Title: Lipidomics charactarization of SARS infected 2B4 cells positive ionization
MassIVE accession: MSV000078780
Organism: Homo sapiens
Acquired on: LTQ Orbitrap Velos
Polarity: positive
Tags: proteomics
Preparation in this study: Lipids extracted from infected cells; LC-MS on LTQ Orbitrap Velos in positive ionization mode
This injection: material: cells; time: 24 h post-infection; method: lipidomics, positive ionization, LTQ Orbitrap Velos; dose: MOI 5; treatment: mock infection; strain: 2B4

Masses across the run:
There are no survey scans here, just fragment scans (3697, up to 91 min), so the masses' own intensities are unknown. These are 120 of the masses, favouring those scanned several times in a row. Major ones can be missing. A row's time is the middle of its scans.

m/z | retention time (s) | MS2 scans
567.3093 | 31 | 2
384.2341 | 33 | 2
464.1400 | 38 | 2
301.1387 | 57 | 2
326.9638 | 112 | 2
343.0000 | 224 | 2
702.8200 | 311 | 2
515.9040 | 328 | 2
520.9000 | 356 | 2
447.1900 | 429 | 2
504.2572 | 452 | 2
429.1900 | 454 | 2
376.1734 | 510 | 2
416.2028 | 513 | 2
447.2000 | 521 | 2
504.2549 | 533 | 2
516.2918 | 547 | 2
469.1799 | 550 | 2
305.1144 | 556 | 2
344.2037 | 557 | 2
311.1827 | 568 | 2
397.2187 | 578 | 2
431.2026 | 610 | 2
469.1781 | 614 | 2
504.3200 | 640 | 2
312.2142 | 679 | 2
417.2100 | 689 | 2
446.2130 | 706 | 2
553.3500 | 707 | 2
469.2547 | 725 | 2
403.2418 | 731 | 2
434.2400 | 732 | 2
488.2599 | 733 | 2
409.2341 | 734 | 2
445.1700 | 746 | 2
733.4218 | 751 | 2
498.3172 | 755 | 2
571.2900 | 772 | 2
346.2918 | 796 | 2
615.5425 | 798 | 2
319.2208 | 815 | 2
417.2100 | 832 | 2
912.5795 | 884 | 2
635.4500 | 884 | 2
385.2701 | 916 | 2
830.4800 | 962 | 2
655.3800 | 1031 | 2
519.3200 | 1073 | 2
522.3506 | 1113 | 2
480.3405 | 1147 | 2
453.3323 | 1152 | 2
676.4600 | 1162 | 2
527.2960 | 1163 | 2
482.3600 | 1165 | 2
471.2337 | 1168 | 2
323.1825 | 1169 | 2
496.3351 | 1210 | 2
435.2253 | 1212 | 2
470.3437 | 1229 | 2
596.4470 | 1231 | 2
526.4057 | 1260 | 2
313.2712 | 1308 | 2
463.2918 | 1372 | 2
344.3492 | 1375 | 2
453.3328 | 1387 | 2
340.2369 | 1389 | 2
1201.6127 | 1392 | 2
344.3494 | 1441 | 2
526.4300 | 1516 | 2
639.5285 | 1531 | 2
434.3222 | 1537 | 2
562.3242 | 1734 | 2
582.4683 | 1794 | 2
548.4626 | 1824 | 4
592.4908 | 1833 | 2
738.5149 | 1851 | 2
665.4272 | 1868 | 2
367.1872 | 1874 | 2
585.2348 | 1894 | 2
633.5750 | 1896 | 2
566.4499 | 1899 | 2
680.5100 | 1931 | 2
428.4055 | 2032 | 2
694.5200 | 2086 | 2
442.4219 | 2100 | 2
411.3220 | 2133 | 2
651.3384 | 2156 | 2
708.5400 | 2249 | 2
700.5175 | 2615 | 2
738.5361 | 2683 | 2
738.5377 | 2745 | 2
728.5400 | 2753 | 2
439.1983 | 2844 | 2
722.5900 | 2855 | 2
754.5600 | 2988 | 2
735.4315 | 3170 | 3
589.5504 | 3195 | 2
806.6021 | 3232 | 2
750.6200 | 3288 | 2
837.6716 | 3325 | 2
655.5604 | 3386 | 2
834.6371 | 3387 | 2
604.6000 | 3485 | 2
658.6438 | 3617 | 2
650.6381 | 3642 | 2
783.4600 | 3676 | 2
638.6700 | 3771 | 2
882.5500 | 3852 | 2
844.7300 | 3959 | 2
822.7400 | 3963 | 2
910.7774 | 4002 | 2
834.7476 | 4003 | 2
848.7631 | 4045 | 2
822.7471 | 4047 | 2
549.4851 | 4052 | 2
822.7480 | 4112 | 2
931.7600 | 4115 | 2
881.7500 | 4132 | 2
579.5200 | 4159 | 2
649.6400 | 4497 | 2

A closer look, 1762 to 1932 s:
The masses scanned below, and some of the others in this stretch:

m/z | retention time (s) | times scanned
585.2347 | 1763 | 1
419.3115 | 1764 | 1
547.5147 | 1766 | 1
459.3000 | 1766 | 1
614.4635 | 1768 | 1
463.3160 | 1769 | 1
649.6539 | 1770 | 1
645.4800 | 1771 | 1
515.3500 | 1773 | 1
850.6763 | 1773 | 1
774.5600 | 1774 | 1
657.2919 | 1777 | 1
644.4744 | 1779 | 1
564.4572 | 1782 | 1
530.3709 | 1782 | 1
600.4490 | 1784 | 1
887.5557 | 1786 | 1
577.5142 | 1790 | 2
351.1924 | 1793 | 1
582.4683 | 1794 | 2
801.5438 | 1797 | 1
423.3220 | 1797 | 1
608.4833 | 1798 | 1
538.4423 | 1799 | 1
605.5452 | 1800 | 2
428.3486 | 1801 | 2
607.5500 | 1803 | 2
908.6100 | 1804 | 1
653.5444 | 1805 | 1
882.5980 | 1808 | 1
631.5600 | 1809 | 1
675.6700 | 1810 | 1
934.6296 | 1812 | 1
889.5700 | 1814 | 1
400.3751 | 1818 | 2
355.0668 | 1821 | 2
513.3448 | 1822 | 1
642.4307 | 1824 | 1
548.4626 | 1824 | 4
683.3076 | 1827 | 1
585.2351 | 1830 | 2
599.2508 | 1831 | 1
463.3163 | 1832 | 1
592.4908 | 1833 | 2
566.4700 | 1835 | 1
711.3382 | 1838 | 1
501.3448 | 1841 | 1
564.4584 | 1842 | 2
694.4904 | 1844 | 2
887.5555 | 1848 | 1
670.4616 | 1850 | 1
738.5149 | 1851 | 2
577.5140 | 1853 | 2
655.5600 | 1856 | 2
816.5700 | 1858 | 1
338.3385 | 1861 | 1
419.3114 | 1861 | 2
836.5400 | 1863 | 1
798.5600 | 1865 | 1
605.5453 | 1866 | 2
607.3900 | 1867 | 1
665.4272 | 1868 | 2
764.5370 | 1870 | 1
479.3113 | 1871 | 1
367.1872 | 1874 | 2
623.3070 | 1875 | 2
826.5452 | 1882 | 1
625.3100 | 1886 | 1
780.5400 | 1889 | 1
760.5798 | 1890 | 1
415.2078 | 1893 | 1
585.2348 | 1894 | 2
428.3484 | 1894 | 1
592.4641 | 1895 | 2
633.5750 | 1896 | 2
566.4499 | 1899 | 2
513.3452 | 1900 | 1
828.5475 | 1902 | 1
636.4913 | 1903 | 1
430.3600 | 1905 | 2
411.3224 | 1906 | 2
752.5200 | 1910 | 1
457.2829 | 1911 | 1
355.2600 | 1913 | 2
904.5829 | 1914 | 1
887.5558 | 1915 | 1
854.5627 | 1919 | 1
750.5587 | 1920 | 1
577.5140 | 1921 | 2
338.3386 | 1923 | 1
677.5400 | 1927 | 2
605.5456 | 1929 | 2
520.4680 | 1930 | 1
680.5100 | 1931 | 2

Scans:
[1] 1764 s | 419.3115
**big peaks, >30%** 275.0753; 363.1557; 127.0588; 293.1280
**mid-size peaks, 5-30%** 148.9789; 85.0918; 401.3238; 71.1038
The ion is C26H43O4+. A better scan would help confirm this. Some main peaks are unassigned, so the spectrum may be mixed.

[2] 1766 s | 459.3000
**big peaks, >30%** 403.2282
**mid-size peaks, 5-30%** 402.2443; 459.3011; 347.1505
Tentative composition C28H44O3P+. A better scan would help confirm this. Some main peaks are unassigned, so the spectrum may be mixed.

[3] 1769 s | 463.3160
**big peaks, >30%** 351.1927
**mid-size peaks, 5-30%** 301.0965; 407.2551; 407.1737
Ranked ion formulas (unconfirmed): C31H43O3+, score 0.14. Mass differences fit C4H8 to 407.2551.

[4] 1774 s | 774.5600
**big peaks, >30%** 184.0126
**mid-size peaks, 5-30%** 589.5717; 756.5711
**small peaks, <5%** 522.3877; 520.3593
Tentative composition C42H81NO9P+. A better scan would help confirm this.
Fragment ions: 522.3877 C27H57NO6P+

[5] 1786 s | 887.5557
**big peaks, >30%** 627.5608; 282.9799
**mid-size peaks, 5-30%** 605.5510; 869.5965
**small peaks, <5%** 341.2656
Ion C45H85NaO13P+, likely [M+Na]+ of C45H85O13P; structure open. Class: Glycerophospholipids. A better scan would help confirm this.
Fragment ions: 282.9799 C5H9NaO10P+ | 341.2656 C20H37O4+

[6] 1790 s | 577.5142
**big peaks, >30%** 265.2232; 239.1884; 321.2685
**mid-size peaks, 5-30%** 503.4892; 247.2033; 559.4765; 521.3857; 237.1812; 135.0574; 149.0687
Tentative composition C37H69O4+. A better scan would help confirm this.

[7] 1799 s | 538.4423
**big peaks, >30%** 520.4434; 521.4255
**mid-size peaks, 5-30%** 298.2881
Tentative composition C32H60NO5+. A better scan would help confirm this. Some main peaks are unassigned, so the spectrum may be mixed.

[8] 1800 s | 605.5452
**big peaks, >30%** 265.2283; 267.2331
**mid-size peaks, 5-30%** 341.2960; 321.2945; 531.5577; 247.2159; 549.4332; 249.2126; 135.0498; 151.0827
The ion is C39H73O4+. A better scan would help confirm this.

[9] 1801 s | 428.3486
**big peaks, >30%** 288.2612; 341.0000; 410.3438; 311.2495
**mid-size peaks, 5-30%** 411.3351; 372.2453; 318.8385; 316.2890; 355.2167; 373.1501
Tentative composition C28H46NO2+. A better scan would help confirm this. Some main peaks are unassigned, so the spectrum may be mixed.

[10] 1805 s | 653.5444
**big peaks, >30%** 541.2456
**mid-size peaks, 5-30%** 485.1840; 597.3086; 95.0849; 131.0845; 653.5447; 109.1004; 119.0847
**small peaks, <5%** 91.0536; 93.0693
Tentative composition C41H74NaO4+. This ion alone may not settle the call. Some main peaks are unassigned, so the spectrum may be mixed.

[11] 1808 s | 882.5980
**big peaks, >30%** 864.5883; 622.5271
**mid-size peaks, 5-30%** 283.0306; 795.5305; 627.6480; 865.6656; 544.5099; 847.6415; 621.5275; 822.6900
Mass differences fit H2O to 864.5883.

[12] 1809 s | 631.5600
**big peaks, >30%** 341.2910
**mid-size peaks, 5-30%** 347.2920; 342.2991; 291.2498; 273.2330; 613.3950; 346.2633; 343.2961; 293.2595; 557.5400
The ion is C41H75O4+. A better scan would help confirm this.

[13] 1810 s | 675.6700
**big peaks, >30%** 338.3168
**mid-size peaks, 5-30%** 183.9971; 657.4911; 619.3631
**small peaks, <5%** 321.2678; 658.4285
Tentative composition C44H87N2O2+. A better scan would help confirm this.

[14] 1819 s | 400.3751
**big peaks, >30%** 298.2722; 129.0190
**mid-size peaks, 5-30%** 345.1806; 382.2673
Tentative composition C24H50NO3+. A better scan would help confirm this.
Fragment ions: 298.2722 C18H36NO2+

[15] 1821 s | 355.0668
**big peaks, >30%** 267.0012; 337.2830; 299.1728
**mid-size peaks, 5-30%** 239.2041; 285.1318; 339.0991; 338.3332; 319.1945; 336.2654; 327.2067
Likely siloxane background ion. A better scan would help confirm this.

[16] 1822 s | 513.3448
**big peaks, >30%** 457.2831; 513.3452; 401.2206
Tentative composition C32H50O3P+.
Fragment ions: 401.2206 C24H34O3P+ | 457.2831 C28H42O3P+ (C4H8 lost) | 513.3452 C32H50O3P+ (precursor)
Candidates for C32H49O3P [M+H]+, with the chance of each: CC(C)COp1oc2c(C(C)(C)C)cc(C(C)(C)C)cc2c2cc(C(C)(C)C)cc(C(C)(C)C)c2o1 0.12 | CCCCOp1oc2c(C(C)(C)C)cc(C(C)(C)C)cc2c2cc(C(C)(C)C)cc(C(C)(C)C)c2o1 (in silico) 0.08 | CC(C)COp1oc2c(CC(C)C)cc(CC(C)C)cc2c2cc(CC(C)C)cc(CC(C)C)c2o1 0.04 | not listed 0.76

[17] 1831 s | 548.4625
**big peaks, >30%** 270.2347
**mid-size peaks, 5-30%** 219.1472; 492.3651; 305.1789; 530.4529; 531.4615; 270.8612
Tentative composition C34H62NO4+. A better scan would help confirm this.

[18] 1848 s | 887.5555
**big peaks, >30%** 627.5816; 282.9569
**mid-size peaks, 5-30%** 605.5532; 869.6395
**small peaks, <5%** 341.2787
Ion C47H84O13P+, likely [M+H]+ of C47H83O13P; structure open. A better scan would help confirm this.

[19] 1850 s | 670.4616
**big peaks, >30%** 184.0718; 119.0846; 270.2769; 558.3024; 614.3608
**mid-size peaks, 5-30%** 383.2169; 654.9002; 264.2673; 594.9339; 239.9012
Ranked ion formulas (unconfirmed): C40H64NO7+, score 0.29. By mass alone: 119.0846 C9H11+.

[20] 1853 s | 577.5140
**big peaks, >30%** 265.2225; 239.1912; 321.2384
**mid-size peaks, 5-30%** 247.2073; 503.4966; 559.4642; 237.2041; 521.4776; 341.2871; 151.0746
Tentative composition C37H69O4+. A better scan would help confirm this.

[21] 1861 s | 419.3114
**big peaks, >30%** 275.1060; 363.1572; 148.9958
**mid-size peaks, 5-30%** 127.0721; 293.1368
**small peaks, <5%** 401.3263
Tentative composition C26H43O4+. A better scan would help confirm this. Some main peaks are unassigned, so the spectrum may be mixed.

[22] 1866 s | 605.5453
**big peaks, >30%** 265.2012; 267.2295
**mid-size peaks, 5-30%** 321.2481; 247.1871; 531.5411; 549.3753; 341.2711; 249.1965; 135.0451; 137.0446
Tentative composition C39H73O4+.

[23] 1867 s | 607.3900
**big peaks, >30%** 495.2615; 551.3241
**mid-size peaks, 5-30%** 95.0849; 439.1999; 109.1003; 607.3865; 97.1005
Ion C38H56O4P+, likely [M+H]+ of C38H55O4P; structure open.
Fragment ions: 95.0849 C7H11+ | 97.1005 C7H13+ | 109.1003 C8H13+ | 439.1999 C26H32O4P+ | 495.2615 C30H40O4P+ | 551.3241 C34H48O4P+ (C4H8 lost) | 607.3865 C38H56O4P+ (precursor)
Candidates for C38H55O4P [M+H]+, with the chance of each: CC(C)(C)c1ccc(OP(=O)(Oc2ccc(C(C)(C)C)cc2C(C)(C)C)Oc2ccc(C(C)(C)C)cc2C(C)(C)C)cc1 (in silico) 0.15 | (2-tert-butylphenyl) bis(2,4-ditert-butylphenyl) phosphate, CC(C)(C)c1ccc(OP(=O)(Oc2ccccc2C(C)(C)C)Oc2ccc(C(C)(C)C)cc2C(C)(C)C)c(C(C)(C)C)c1 0.06 | not listed 0.79

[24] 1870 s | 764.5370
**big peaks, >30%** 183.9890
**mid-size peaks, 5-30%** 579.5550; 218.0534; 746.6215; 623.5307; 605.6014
Tentative composition C40H79NO10P+. A better scan would help confirm this.

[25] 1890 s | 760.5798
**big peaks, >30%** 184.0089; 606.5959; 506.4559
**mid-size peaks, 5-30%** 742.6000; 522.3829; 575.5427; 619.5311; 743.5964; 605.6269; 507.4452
Tentative composition C42H83NO8P+. A better scan would help confirm this.

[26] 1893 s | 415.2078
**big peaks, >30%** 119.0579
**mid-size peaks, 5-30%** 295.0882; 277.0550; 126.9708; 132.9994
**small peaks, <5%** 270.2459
Tentative composition C24H31O6+. A better scan would help confirm this. Some main peaks are unassigned, so the spectrum may be mixed.

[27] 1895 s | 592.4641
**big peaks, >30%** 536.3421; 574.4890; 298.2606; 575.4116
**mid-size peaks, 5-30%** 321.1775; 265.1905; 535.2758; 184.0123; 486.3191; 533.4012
The ion is C32H67NO6P+. A better scan would help confirm this.

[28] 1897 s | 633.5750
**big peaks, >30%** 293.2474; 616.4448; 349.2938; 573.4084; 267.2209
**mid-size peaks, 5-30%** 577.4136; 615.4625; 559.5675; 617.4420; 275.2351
Tentative composition C41H77O4+. A better scan would help confirm this.

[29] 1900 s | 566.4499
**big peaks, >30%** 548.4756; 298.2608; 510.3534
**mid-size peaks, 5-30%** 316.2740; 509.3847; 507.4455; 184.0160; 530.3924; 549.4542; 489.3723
The ion is C30H65NO6P+. A better scan would help confirm this.

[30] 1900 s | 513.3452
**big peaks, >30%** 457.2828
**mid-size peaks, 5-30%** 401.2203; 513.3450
Tentative composition C32H50O3P+.
Fragment ions: 401.2203 C24H34O3P+ | 457.2828 C28H42O3P+ (C4H8 lost) | 513.3450 C32H50O3P+ (precursor)
Candidates for C32H49O3P [M+H]+, with the chance of each: CC(C)COp1oc2c(C(C)(C)C)cc(C(C)(C)C)cc2c2cc(C(C)(C)C)cc(C(C)(C)C)c2o1 0.12 | CCCCOp1oc2c(C(C)(C)C)cc(C(C)(C)C)cc2c2cc(C(C)(C)C)cc(C(C)(C)C)c2o1 (in silico) 0.08 | CC(C)COp1oc2c(CC(C)C)cc(CC(C)C)cc2c2cc(CC(C)C)cc(CC(C)C)c2o1 0.04 | not listed 0.76

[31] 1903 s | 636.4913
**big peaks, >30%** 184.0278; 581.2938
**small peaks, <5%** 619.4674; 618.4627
Tentative composition C34H71NO7P+. A better scan would help confirm this.
Fragment ions: 184.0278 C8H9O3P+• | 619.4674 C34H68O7P+ (NH3 lost)

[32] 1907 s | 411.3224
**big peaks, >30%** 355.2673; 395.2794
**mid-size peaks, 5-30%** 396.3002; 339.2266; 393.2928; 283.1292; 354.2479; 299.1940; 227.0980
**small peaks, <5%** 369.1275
Tentative composition C28H43O2+. A better scan would help confirm this. Some main peaks are unassigned, so the spectrum may be mixed.

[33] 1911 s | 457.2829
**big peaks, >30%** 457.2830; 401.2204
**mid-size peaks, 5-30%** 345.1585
Ion C28H42O3P+, likely [M+H]+ of C28H41O3P; structure open.
Fragment ions: 345.1585 C20H26O3P+ | 401.2204 C24H34O3P+ (C4H8 lost) | 457.2830 C28H42O3P+ (precursor)
Candidates for C28H41O3P [M+H]+, with the chance of each: CC(C)(C)c1cc(C(C)(C)C)c2op(O)oc3c(C(C)(C)C)cc(C(C)(C)C)cc3c2c1 0.27 | not listed 0.73

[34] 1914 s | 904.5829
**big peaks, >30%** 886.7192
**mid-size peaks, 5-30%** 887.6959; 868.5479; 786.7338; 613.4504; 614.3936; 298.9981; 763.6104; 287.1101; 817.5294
Tentative composition C47H87NO13P+. Some main peaks are unassigned, so the spectrum may be mixed.

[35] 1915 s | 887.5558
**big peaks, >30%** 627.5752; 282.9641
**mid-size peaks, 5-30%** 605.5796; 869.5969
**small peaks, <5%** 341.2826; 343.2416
Tentative composition C47H84O13P+. A better scan would help confirm this.

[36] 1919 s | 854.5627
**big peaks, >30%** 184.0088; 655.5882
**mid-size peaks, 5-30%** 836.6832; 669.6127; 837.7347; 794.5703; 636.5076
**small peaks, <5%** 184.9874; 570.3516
Tentative composition C50H81NO8P+.

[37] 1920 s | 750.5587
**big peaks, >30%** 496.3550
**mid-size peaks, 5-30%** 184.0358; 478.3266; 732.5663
Tentative composition C40H81NO9P+. A better scan would help confirm this.

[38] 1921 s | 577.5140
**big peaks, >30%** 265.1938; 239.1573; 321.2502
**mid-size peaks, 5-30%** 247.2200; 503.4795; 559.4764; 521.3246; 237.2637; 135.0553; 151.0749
Tentative composition C37H69O4+.

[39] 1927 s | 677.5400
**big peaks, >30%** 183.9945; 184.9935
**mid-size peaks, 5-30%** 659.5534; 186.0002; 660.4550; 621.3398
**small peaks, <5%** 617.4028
Tentative composition C43H74NaO4+. This ion alone may not settle the call. Some main peaks are unassigned, so the spectrum may be mixed.

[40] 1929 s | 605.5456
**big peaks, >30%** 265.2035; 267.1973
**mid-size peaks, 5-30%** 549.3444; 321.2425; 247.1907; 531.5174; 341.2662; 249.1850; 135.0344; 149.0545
The ion is C39H73O4+. A better scan would help confirm this.

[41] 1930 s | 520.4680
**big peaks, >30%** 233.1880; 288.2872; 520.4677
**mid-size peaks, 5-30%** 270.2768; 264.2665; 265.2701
Ranked ion formulas (unconfirmed): C33H62NO3+, score 0.90. Top candidate: [M+H]+ of C33H61NO3. If C33H62NO3+: assigned ions: 288.2872 C17H38NO2+, 270.2768 C17H36NO+, 264.2665 C18H34N+, 233.1880 C16H25O+.

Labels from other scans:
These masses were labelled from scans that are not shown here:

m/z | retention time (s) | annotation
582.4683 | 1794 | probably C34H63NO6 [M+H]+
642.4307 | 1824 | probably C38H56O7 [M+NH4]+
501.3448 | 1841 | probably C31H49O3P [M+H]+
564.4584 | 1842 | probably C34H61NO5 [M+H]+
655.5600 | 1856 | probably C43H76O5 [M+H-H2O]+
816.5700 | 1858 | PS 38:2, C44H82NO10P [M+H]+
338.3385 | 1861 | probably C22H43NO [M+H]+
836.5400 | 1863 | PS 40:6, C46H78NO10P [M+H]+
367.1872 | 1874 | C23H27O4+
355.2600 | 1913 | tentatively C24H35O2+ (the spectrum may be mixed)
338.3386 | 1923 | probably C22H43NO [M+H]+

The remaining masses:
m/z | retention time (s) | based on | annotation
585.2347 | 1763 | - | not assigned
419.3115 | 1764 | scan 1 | probably C26H43O4+ (the spectrum may be mixed)
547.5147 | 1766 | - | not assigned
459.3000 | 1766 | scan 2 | tentatively C28H44O3P+ (the spectrum may be mixed)
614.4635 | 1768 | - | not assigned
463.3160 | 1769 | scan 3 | not assigned
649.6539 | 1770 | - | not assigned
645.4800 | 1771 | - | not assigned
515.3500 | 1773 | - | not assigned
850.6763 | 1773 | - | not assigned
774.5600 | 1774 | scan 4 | tentatively C42H81NO9P+
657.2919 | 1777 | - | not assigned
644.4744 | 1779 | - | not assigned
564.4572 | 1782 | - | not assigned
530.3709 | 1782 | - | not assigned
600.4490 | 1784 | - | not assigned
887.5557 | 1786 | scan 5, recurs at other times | probably C45H85O13P [M+Na]+ (perhaps background, or a peak's tail)
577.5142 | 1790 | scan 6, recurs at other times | tentatively C37H69O4+ (perhaps background, or a peak's tail)
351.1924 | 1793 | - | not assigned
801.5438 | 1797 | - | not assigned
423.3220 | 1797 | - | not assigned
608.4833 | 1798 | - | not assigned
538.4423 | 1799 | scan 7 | tentatively C32H60NO5+ (the spectrum may be mixed)
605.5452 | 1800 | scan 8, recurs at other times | probably C39H73O4+ (perhaps background, or a peak's tail)
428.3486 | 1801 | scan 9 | tentatively C28H46NO2+ (the spectrum may be mixed)
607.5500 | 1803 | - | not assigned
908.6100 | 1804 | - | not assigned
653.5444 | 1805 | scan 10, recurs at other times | tentatively C41H74NaO4+ (the spectrum may be mixed) (perhaps background, or a peak's tail)
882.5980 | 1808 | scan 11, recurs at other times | not assigned (perhaps background, or a peak's tail)
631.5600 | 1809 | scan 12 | probably C41H75O4+
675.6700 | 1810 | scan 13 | tentatively C44H87N2O2+
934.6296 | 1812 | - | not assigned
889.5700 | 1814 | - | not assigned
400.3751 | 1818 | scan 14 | tentatively C24H50NO3+
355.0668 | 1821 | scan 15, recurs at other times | probably a siloxane background ion (perhaps background, or a peak's tail)
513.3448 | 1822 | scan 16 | tentatively C32H50O3P+
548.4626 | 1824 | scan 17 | tentatively C34H62NO4+
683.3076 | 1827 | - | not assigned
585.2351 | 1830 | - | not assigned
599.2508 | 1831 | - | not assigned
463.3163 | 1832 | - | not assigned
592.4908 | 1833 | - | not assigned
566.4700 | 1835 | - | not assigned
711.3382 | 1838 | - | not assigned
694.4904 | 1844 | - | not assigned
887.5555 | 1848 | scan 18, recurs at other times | probably C47H83O13P [M+H]+ (perhaps background, or a peak's tail)
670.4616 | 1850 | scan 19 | not assigned
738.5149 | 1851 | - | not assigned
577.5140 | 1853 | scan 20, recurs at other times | tentatively C37H69O4+ (perhaps background, or a peak's tail)
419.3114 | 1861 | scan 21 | tentatively C26H43O4+ (the spectrum may be mixed)
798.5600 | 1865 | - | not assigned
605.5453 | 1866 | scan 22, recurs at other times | tentatively C39H73O4+ (perhaps background, or a peak's tail)
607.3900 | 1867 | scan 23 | probably C38H55O4P [M+H]+
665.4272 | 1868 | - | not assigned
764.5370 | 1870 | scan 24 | tentatively C40H79NO10P+
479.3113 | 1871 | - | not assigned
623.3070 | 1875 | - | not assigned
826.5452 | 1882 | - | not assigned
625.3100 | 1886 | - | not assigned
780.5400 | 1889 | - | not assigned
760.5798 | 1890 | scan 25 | tentatively C42H83NO8P+
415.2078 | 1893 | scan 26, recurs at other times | tentatively C24H31O6+ (the spectrum may be mixed) (perhaps background, or a peak's tail)
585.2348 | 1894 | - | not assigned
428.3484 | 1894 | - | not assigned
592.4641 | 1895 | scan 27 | probably C32H67NO6P+
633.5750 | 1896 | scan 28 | tentatively C41H77O4+
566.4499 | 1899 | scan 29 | probably C30H65NO6P+
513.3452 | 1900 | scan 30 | tentatively C32H50O3P+
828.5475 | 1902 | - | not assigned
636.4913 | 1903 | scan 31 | tentatively C34H71NO7P+
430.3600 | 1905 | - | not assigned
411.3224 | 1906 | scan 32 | tentatively C28H43O2+ (the spectrum may be mixed)
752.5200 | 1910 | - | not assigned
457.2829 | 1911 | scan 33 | probably C28H41O3P [M+H]+
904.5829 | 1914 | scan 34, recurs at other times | tentatively C47H87NO13P+ (the spectrum may be mixed) (perhaps background, or a peak's tail)
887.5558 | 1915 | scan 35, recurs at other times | tentatively C47H84O13P+ (perhaps background, or a peak's tail)
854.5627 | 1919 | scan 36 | tentatively C50H81NO8P+
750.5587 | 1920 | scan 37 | tentatively C40H81NO9P+
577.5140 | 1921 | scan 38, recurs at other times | tentatively C37H69O4+ (perhaps background, or a peak's tail)
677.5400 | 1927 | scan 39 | tentatively C43H74NaO4+ (the spectrum may be mixed)
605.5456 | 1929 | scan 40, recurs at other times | probably C39H73O4+ (perhaps background, or a peak's tail)
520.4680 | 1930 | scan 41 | not assigned
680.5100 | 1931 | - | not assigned